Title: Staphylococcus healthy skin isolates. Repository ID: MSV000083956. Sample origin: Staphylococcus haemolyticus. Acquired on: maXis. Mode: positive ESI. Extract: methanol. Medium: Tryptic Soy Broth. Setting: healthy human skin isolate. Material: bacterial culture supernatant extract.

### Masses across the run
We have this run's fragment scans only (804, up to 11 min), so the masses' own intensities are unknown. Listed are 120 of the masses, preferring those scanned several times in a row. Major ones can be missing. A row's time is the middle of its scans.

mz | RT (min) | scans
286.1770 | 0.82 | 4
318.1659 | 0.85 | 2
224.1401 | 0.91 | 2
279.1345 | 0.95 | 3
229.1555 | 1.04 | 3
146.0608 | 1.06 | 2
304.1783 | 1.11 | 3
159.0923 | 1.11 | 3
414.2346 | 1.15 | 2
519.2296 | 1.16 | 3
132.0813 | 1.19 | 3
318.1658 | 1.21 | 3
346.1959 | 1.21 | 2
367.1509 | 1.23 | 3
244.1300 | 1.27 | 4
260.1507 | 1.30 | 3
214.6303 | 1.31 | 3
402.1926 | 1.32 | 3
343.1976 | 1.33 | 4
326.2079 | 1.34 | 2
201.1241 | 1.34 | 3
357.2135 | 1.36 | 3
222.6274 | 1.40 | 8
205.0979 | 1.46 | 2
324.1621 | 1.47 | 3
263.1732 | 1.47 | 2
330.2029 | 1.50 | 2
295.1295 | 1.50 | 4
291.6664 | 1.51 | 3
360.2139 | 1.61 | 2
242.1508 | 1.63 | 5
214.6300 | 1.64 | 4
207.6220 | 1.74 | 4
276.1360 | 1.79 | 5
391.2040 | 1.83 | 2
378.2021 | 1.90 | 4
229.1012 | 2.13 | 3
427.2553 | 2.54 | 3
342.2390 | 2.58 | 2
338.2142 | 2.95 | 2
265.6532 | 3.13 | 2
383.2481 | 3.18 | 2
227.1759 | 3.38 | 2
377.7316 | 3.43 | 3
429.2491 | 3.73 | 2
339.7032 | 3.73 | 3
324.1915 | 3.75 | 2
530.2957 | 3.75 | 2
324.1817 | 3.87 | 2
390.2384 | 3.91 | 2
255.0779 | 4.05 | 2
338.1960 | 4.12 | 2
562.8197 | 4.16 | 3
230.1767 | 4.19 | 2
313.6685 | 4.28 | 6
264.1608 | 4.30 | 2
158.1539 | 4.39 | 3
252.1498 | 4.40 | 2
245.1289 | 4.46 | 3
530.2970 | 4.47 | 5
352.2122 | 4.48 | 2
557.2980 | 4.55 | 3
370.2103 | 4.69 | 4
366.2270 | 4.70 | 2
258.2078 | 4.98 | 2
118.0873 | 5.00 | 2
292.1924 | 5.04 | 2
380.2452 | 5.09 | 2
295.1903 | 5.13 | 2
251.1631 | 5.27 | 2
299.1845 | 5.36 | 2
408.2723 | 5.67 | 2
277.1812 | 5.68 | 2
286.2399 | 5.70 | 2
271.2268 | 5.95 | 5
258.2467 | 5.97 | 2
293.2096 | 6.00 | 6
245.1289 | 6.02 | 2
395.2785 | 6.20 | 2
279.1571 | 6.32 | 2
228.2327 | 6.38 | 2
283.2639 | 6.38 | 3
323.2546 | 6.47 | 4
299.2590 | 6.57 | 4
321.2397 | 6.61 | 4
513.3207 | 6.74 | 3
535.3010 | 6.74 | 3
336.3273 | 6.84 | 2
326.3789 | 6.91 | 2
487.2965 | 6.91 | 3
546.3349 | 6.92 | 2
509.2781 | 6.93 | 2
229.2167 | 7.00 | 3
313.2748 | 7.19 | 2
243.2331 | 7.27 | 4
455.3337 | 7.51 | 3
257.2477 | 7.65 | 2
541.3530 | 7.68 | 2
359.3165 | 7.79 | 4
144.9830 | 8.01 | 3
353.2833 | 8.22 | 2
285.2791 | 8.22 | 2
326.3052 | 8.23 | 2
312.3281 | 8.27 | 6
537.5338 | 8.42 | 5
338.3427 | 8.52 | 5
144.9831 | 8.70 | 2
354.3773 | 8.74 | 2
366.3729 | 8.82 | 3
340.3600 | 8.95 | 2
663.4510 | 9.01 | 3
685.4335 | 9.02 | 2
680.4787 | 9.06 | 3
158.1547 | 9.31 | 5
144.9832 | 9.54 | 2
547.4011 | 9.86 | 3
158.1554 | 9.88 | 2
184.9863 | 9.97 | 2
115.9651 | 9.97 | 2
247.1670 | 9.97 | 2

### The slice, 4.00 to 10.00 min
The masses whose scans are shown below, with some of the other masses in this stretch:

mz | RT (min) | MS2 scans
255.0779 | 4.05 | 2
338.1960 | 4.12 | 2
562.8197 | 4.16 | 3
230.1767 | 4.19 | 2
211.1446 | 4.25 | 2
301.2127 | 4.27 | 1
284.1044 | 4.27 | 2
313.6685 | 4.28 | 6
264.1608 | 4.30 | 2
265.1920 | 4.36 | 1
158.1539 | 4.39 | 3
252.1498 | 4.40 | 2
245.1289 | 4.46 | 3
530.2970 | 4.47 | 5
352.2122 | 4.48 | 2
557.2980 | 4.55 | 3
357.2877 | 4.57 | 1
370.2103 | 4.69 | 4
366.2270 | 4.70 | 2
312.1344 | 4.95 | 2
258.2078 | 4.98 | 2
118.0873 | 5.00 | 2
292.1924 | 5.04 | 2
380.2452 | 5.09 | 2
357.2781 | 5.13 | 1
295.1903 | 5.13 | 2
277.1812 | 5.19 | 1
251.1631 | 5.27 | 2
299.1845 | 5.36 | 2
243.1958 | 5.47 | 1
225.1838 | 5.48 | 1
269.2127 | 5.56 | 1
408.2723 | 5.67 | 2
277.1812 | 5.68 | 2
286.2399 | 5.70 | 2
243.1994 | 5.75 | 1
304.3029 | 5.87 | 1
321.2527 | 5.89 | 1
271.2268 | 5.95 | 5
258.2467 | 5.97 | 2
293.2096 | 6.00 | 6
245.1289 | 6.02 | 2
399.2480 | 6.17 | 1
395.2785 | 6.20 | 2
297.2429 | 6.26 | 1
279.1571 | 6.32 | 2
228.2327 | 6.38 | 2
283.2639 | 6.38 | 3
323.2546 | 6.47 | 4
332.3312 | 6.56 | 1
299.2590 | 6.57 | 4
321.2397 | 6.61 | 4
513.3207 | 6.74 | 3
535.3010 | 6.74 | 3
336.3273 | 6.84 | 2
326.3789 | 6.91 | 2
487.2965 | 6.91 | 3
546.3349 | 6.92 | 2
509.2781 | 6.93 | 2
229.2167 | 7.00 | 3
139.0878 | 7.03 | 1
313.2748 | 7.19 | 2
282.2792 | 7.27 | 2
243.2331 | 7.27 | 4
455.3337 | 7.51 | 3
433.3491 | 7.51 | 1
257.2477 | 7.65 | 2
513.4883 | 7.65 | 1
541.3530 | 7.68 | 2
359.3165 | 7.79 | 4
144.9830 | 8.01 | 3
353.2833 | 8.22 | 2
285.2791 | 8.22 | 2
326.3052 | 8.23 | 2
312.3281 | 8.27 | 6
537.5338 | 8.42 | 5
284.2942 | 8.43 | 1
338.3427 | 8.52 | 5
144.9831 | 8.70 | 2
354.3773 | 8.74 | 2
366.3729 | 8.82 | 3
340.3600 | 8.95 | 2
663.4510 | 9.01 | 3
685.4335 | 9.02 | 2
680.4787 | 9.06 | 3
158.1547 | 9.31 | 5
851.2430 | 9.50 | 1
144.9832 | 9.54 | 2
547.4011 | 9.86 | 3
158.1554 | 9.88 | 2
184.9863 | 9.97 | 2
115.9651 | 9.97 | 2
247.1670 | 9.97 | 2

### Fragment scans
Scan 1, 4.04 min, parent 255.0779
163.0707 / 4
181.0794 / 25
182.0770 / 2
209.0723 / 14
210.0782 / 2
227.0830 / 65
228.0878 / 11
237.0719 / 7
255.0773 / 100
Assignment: C14H11N2O3+; most likely C14H10N2O3 as [M+H]+. No structure assigned. A better scan would help confirm this.
Candidates for C14H10N2O3 [M+H]+, with the chance of each:
9H-Pyrido(3,4-b)indole-3-carboxylic acid, 1-acetyl-, CC(=O)c1nc(C(=O)O)cc2c1[nH]c1ccccc12, p=13%
O=C(O)c1cc2c([nH]c3ccccc32)c(C=CO)n1 (in silico), p=4%
5-methyl-4-oxo-1H-1,10-phenanthroline-2-carboxylic acid, Cc1cc2cccnc2c2[nH]c(C(=O)O)cc(=O)c12, p=3%
not listed, p=80%
Peak formulas, by exact mass:
m/z 209.0723 C13H9N2O+ (CH2O2 lost)
m/z 227.0830 C13H11N2O2+ (CO lost)
m/z 255.0773 C14H11N2O3+ (precursor)

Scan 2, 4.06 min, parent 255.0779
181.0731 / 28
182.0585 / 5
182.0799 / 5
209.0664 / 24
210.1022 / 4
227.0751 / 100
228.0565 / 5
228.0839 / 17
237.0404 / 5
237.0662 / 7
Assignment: Ranked ion formulas (unconfirmed): C11H15N2O3S+ 0.12.

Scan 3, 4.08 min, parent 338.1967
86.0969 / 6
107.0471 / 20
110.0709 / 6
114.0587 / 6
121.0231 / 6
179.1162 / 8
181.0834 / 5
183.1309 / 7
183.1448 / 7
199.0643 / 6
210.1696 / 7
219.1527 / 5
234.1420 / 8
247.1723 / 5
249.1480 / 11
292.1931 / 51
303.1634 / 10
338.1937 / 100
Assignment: Best ion formula, uncertain: C18H28NO5+. A better scan would help confirm this.
Peak formulas, by exact mass:
m/z 86.0969 C5H12N+
m/z 107.0471 C7H7O+
m/z 249.1480 C15H21O3+ (C3H7NO2 lost)
m/z 292.1931 C17H26NO3+ (CH2O2 lost)
m/z 338.1937 C18H28NO5+ (precursor)

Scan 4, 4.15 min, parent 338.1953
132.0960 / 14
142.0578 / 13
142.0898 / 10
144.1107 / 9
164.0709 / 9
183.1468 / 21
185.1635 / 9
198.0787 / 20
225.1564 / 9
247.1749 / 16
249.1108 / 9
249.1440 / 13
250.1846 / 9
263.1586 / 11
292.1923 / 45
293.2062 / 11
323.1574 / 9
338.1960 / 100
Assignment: Best ion formula, uncertain: C18H28NO5+.

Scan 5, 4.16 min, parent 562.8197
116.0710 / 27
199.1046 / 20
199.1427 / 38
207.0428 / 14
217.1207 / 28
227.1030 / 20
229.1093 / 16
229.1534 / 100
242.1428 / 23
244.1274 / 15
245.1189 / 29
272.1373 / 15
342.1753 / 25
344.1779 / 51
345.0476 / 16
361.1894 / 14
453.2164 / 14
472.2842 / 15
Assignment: Small ions: 116.0710 C5H10NO2+.

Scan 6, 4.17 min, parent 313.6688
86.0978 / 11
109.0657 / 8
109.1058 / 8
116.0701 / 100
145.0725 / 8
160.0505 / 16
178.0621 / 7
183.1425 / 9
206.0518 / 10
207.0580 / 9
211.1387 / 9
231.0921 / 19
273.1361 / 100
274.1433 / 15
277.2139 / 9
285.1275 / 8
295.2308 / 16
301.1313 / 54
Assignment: Small ions: 86.0978 C5H12N+.

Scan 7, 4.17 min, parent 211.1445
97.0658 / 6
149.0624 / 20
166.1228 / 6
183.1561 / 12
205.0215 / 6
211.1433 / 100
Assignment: Best ion formula, uncertain: C11H19N2O2+. A better scan would help confirm this.

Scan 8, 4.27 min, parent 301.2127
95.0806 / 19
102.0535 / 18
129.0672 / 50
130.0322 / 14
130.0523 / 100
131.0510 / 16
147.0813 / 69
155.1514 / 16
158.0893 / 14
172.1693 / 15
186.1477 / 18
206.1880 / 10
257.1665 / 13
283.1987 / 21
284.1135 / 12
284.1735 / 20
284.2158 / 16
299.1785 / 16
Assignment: Mass differences fit C5H7NO3 to 172.1693. Small ions: 102.0535 C4H8NO2+. Ranked ion formulas (unconfirmed): C15H29N2O4+ 0.32. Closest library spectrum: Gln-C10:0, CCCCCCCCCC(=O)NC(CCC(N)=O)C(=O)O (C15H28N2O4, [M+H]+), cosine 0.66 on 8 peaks; too weak to name it.

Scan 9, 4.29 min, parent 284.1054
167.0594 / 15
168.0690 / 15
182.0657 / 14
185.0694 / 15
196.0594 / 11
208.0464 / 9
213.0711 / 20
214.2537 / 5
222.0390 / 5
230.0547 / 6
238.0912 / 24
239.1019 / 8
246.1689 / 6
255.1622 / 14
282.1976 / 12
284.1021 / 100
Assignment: Best ion formula, uncertain: C15H14N3O3+. A better scan would help confirm this.

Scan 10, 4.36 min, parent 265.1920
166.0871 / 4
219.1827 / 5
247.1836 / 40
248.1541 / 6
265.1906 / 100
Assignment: The ion is C15H25N2O2+. A better scan would help confirm this.

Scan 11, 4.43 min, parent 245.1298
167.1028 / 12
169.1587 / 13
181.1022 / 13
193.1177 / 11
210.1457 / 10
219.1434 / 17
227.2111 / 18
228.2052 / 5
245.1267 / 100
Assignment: Best ion formula, uncertain: C14H17N2O2+. A better scan would help confirm this.

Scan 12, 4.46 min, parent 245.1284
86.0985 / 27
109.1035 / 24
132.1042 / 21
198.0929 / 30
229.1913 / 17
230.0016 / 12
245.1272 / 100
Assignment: Best ion formula, uncertain: C14H17N2O2+. A better scan would help confirm this.

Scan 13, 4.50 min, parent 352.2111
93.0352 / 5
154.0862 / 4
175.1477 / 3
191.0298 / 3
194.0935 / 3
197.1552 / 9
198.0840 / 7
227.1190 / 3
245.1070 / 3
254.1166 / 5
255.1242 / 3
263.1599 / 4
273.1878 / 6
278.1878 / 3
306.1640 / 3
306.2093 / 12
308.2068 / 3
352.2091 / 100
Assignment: Best ion formula, uncertain: C19H30NO5+.
Peak formulas, by exact mass:
m/z 93.0352 C6H5O+
m/z 154.0862 C8H12NO2+ (C11H18O3 lost)
m/z 175.1477 C13H19+ (C6H11NO5 lost)
m/z 197.1552 C12H21O2+ (C7H9NO3 lost)
m/z 254.1166 C16H16NO2+
m/z 255.1242 C13H19O5+ (C6H11N lost)
m/z 273.1878 C18H25O2+ (CH5NO3 lost)
m/z 306.2093 C18H28NO3+ (CH2O2 lost)
m/z 352.2091 C19H30NO5+ (precursor)

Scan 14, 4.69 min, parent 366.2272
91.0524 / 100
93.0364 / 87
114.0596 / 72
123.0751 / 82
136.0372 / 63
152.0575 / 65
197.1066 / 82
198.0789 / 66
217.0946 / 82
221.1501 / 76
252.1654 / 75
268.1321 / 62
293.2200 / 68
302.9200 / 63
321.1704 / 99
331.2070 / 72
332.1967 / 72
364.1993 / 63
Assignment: Mass differences fit C2H7N to 321.1704.

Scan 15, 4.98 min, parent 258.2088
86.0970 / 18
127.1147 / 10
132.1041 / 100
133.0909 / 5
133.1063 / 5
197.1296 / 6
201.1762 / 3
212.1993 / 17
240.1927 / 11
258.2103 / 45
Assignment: Best ion formula, uncertain: C14H28NO3+. A better scan would help confirm this. Much of the strong signal is not assigned to this ion.

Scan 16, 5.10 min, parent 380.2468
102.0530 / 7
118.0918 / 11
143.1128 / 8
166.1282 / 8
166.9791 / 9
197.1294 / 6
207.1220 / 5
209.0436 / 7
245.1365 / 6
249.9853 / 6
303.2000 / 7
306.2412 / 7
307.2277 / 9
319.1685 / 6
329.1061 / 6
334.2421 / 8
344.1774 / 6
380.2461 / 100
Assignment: Mass differences fit CH2O2 to 334.2421. Small ions: 102.0530 C4H8NO2+.

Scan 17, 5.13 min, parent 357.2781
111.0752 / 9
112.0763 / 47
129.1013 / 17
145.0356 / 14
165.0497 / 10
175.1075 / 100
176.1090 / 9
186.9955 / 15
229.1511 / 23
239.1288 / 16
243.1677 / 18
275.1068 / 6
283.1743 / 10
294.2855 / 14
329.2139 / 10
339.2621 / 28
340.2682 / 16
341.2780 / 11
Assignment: C19H37N2O4+; most likely C19H36N2O4 as [M+H]+. No structure assigned. A better scan would help confirm this.
Candidates for C19H36N2O4 [M+H]+, with the chance of each:
CCCCCCCCCCCC(=O)NC(CCCNC(C)=O)C(=O)O (in silico), p=7%
CCCCCCCCCCCC(=O)NCCCC(NC(C)=O)C(=O)O (in silico), p=7%
not listed, p=86%
Peak formulas, by exact mass:
m/z 112.0763 C6H10NO+
m/z 129.1013 C6H13N2O+
m/z 175.1075 C7H15N2O3+ (C12H22O lost)
m/z 243.1677 C12H23N2O3+ (C7H14O lost)
m/z 339.2621 C19H35N2O3+ (H2O lost)

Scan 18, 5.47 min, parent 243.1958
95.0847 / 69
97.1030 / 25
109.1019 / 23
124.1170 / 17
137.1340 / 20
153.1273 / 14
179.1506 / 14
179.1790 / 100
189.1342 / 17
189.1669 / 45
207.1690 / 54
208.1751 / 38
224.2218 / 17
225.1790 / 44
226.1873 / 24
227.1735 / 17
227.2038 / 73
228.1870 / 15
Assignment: Best ion formula, uncertain: C14H27O3+. A better scan would help confirm this. Much of the strong signal is not assigned to this ion.

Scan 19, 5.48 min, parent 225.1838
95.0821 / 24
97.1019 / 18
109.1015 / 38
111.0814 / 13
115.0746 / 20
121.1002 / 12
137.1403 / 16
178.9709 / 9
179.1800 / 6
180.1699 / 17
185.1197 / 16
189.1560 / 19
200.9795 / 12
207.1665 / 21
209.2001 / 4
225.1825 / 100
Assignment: Best ion formula, uncertain: C14H25O2+.

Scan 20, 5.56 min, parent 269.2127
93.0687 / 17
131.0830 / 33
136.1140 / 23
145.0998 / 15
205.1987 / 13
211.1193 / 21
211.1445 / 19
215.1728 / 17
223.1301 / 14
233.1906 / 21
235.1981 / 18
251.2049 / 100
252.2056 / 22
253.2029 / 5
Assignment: Best ion formula, uncertain: C16H29O3+. A better scan would help confirm this.

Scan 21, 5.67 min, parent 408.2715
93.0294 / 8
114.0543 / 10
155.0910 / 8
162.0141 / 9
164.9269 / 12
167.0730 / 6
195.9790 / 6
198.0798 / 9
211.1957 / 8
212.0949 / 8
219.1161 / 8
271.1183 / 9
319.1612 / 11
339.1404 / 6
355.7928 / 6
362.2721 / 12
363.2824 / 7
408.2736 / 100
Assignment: Best ion formula, uncertain: C23H38NO5+. A better scan would help confirm this.

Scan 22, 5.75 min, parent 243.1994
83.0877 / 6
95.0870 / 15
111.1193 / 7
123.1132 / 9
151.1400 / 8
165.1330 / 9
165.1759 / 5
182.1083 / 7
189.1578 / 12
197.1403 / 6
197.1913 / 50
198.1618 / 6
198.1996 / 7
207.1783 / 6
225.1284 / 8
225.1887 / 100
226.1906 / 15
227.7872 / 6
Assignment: Mass differences fit H2O to 225.1887. Small ions: 95.0870 C7H11+.

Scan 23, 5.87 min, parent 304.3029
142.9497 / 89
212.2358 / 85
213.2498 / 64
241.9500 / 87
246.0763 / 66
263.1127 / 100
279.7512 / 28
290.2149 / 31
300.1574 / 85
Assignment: Best ion formula, uncertain: C21H38N+. A better scan would help confirm this.

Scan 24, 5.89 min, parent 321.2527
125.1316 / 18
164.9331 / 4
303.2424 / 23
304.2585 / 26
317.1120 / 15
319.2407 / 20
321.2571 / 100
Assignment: Best ion formula, uncertain: C19H33N2O2+. A better scan would help confirm this.

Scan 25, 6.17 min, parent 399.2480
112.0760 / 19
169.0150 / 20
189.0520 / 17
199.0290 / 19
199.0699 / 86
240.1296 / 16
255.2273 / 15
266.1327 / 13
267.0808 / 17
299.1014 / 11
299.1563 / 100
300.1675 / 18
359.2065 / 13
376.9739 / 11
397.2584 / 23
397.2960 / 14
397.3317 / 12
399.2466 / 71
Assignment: Best ion formula, uncertain: C18H40O7P+. Much of the strong signal is not assigned to this ion.

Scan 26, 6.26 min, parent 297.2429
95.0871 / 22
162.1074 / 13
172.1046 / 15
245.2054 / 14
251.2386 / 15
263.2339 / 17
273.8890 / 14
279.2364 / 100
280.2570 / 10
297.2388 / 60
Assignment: Best ion formula, uncertain: C18H33O3+.

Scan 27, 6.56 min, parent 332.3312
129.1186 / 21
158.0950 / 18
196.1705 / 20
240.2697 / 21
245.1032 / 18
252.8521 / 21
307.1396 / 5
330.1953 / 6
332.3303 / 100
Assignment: [M]+ of C23H42N; a weak lead is Benzyl-dimethyl-tetradecylammonium, CCCCCCCCCCCCCC[N+](C)(C)Cc1ccccc1 or something close to it.

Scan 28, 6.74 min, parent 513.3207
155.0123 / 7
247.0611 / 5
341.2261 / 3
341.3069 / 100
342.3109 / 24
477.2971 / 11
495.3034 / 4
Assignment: Likely the lipid LPG 18:0 (C24H49O9P, [M+H]+).
Peak formulas, by exact mass:
m/z 341.3069 C21H41O3+ (C3H9O6P lost)
m/z 477.2971 C24H46O7P+ (2 H2O lost)
m/z 495.3034 C24H48O8P+ (H2O lost)

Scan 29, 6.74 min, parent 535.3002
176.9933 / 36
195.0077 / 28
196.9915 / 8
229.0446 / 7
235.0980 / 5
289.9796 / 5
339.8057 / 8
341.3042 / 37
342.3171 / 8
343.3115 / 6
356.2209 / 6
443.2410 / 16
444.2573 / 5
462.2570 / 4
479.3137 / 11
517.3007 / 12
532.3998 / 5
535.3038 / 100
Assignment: Appears at about the same time as scan 28, and together they fit one molecule, C24H49O9P, as [M+H]+ there and [M+Na]+ here. Tentatively the lipid LPG 18:0 (C24H49O9P, [M+Na]+). This ion alone may not settle the call.
Peak formulas, by exact mass:
m/z 235.0980 C13H15O4+
m/z 341.3042 C21H41O3+ (C3H8NaO6P lost)
m/z 443.2410 C19H40O9P+ (C5H9Na lost)
m/z 535.3038 C24H49NaO9P+ (precursor)

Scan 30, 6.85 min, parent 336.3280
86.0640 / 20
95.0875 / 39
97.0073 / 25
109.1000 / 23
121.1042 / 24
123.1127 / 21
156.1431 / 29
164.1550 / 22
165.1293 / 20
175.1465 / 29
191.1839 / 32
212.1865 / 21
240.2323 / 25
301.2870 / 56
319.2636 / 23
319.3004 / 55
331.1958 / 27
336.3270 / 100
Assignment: Best ion formula, uncertain: C22H42NO+. A better scan would help confirm this. Much of the strong signal is not assigned to this ion.

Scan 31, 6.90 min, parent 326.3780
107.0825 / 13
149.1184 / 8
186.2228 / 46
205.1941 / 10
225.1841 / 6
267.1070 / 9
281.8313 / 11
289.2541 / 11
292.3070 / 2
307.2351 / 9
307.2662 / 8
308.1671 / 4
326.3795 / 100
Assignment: [M]+ of C22H48N; a weak lead is Didecyl-dimethylammonium, CCCCCCCCCC[N+](C)(C)CCCCCCCCCC or something close to it.

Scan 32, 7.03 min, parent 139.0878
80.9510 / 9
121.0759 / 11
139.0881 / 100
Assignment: C7H11N2O+; most likely C7H10N2O as [M+H]+. No structure assigned. A better scan would help confirm this.
Peak formulas, by exact mass:
m/z 121.0759 C7H9N2+ (H2O lost)
m/z 139.0881 C7H11N2O+ (precursor)

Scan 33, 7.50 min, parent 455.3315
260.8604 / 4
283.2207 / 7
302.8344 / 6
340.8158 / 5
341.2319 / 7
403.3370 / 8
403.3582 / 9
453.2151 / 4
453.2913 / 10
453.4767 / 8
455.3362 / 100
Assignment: Best ion formula, uncertain: C24H48NaO6+. This ion alone may not settle the call.

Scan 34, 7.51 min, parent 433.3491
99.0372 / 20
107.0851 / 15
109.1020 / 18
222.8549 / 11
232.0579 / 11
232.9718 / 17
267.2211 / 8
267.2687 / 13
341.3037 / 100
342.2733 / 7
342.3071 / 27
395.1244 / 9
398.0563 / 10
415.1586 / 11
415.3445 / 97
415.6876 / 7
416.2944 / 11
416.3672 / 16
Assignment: C24H49O6+; most likely C24H48O6 as [M+H]+. No structure assigned.
Candidates for C24H48O6 [M+H]+, with the chance of each:
3-(2,3-Dihydroxypropoxy)-2-hydroxypropyl stearate, CCCCCCCCCCCCCCCCCC(=O)OCC(O)COCC(O)CO, p=39%
CC(C)CCCCCCCCCCCCCCC(=O)OCC(O)COCC(O)CO, p=9%
[2-(2,3-dihydroxypropoxy)-3-hydroxypropyl] octadecanoate, CCCCCCCCCCCCCCCCCC(=O)OCC(CO)OCC(O)CO, p=5%
CCCCCCCCCCCCCCCCCC(=O)OC(CO)COCC(O)CO, p=4%
not listed, p=43%
Peak formulas, by exact mass:
m/z 107.0851 C8H11+
m/z 109.1020 C8H13+
m/z 267.2687 C18H35O+ (C6H14O5 lost)
m/z 341.3037 C21H41O3+ (C3H8O3 lost)
m/z 415.3445 C24H47O5+ (H2O lost)

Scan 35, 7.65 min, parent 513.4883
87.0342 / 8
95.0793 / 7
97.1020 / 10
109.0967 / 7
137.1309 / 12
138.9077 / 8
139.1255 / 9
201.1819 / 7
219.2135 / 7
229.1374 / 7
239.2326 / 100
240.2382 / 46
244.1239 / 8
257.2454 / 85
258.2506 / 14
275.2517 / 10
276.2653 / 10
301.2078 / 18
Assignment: Best ion formula, uncertain: C32H65O4+. A better scan would help confirm this. Much of the strong signal is not assigned to this ion.

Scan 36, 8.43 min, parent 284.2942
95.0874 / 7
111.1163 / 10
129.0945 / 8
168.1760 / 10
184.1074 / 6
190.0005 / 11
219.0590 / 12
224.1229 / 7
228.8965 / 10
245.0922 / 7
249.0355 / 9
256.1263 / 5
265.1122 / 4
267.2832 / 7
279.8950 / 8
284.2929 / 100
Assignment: Best ion formula, uncertain: C18H38NO+.

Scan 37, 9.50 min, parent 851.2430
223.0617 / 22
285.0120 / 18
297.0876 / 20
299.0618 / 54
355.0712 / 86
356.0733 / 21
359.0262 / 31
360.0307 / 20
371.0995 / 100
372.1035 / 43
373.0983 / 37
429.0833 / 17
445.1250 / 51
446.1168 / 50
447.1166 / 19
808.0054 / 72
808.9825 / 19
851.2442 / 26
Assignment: Likely siloxane background ion.

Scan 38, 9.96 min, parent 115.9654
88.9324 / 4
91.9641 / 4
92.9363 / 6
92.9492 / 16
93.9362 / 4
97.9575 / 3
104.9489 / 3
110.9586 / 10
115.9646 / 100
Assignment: Likely inorganic or metal-containing ion. A better scan would help confirm this.

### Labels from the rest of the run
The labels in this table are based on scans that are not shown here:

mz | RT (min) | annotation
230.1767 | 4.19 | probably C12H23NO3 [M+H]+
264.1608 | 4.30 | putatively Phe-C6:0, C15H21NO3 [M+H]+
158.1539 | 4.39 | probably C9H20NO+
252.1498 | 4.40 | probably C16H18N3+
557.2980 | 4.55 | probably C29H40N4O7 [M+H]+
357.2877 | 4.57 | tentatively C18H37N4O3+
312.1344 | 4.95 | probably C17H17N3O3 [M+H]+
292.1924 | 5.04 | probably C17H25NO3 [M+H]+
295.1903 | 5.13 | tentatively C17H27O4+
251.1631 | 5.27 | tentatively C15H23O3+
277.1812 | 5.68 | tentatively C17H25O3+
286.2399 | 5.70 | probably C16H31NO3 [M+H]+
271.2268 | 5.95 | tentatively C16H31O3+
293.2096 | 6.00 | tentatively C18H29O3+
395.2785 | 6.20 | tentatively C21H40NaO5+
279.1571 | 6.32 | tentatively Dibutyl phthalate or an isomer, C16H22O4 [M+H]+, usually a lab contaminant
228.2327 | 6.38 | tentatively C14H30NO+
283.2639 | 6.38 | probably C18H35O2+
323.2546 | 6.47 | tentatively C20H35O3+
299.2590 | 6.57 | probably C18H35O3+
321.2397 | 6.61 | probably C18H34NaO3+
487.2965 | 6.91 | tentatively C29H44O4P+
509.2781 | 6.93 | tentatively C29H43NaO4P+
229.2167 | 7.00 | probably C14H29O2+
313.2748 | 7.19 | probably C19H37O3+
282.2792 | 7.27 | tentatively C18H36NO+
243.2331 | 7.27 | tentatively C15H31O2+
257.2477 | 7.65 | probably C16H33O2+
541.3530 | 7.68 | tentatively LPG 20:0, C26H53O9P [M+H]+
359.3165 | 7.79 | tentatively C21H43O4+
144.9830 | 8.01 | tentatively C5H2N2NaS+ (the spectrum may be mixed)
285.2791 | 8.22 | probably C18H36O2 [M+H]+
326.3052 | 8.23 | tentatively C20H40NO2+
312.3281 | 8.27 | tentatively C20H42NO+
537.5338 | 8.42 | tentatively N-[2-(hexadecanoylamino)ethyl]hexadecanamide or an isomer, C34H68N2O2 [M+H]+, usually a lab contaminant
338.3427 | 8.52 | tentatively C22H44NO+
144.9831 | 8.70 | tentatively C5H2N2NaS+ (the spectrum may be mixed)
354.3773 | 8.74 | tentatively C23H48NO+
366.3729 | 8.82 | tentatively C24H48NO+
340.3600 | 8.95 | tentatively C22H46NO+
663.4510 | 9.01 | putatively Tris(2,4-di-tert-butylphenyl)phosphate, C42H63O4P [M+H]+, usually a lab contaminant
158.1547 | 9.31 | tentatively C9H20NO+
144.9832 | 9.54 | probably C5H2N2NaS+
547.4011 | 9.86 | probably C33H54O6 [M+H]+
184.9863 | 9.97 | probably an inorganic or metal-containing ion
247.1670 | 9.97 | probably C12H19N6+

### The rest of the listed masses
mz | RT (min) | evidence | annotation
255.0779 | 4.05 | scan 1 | probably C14H10N2O3 [M+H]+
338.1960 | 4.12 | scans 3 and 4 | tentatively C18H28NO5+
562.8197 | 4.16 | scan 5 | unlabelled
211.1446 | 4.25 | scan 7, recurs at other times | tentatively C11H19N2O2+ (perhaps background, or a peak's tail)
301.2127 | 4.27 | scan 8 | unlabelled
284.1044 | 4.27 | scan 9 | tentatively C15H14N3O3+
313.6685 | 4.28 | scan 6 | unlabelled
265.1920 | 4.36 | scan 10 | probably C15H25N2O2+
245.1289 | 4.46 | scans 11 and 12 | tentatively C14H17N2O2+
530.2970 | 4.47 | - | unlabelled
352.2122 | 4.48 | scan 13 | tentatively C19H30NO5+
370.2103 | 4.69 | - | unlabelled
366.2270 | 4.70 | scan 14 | unlabelled
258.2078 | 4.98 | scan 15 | tentatively C14H28NO3+ (the spectrum may be mixed)
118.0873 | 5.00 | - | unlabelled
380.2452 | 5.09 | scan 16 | unlabelled
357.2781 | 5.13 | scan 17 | probably C19H36N2O4 [M+H]+
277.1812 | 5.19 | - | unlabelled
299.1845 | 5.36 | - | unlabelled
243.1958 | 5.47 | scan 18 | tentatively C14H27O3+ (the spectrum may be mixed)
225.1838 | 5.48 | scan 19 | tentatively C14H25O2+
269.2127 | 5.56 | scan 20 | tentatively C16H29O3+
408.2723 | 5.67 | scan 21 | tentatively C23H38NO5+
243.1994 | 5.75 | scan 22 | unlabelled
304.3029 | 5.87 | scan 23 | tentatively C21H38N+
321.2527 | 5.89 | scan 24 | tentatively C19H33N2O2+
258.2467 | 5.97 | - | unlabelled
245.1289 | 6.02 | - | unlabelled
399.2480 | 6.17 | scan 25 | tentatively C18H40O7P+ (the spectrum may be mixed)
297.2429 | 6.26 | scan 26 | tentatively C18H33O3+
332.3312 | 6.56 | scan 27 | tentatively Benzyl-dimethyl-tetradecylammonium or an isomer, C23H42N [M]+, usually a lab contaminant
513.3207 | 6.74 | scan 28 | likely LPG 18:0, C24H49O9P [M+H]+
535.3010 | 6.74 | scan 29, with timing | probably [M+Na]+ of the molecule that gives 513.3207 (likely LPG 18:0)
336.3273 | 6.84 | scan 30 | tentatively C22H42NO+ (the spectrum may be mixed)
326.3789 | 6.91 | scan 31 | tentatively Didecyl-dimethylammonium or an isomer, C22H48N [M]+, usually a lab contaminant
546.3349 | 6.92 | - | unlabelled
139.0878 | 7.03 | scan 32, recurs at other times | probably C7H10N2O [M+H]+ (perhaps background, or a peak's tail)
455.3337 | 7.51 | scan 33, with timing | probably [M+Na]+ of the molecule that gives 433.3491 (C24H48O6)
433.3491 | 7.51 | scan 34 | probably C24H48O6 [M+H]+
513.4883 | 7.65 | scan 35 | tentatively C32H65O4+ (the spectrum may be mixed)
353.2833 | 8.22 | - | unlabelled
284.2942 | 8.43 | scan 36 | tentatively C18H38NO+
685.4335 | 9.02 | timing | probably [M+Na]+ of the molecule that gives 663.4510 (putatively Tris(2,4-di-tert-butylphenyl)phosphate), usually a lab contaminant
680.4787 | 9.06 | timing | probably [M+NH4]+ of the molecule that gives 663.4510 (putatively Tris(2,4-di-tert-butylphenyl)phosphate), usually a lab contaminant
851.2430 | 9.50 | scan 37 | probably a siloxane background ion
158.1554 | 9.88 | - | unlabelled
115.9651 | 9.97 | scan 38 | probably an inorganic or metal-containing ion

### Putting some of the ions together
- At 6.74 min, 2 masses probably come from one molecule, likely LPG 18:0 (C24H49O9P): 513.3207 [M+H]+ and 535.3010 [M+Na]+.
- At 7.51 min, 2 masses probably come from one molecule, C24H48O6: 433.3491 [M+H]+ and 455.3337 [M+Na]+.
- At 9.01 min, 3 masses probably come from one molecule, putatively Tris(2,4-di-tert-butylphenyl)phosphate (C42H63O4P), usually a lab contaminant: 663.4510 [M+H]+, 685.4335 [M+Na]+ and 680.4787 [M+NH4]+.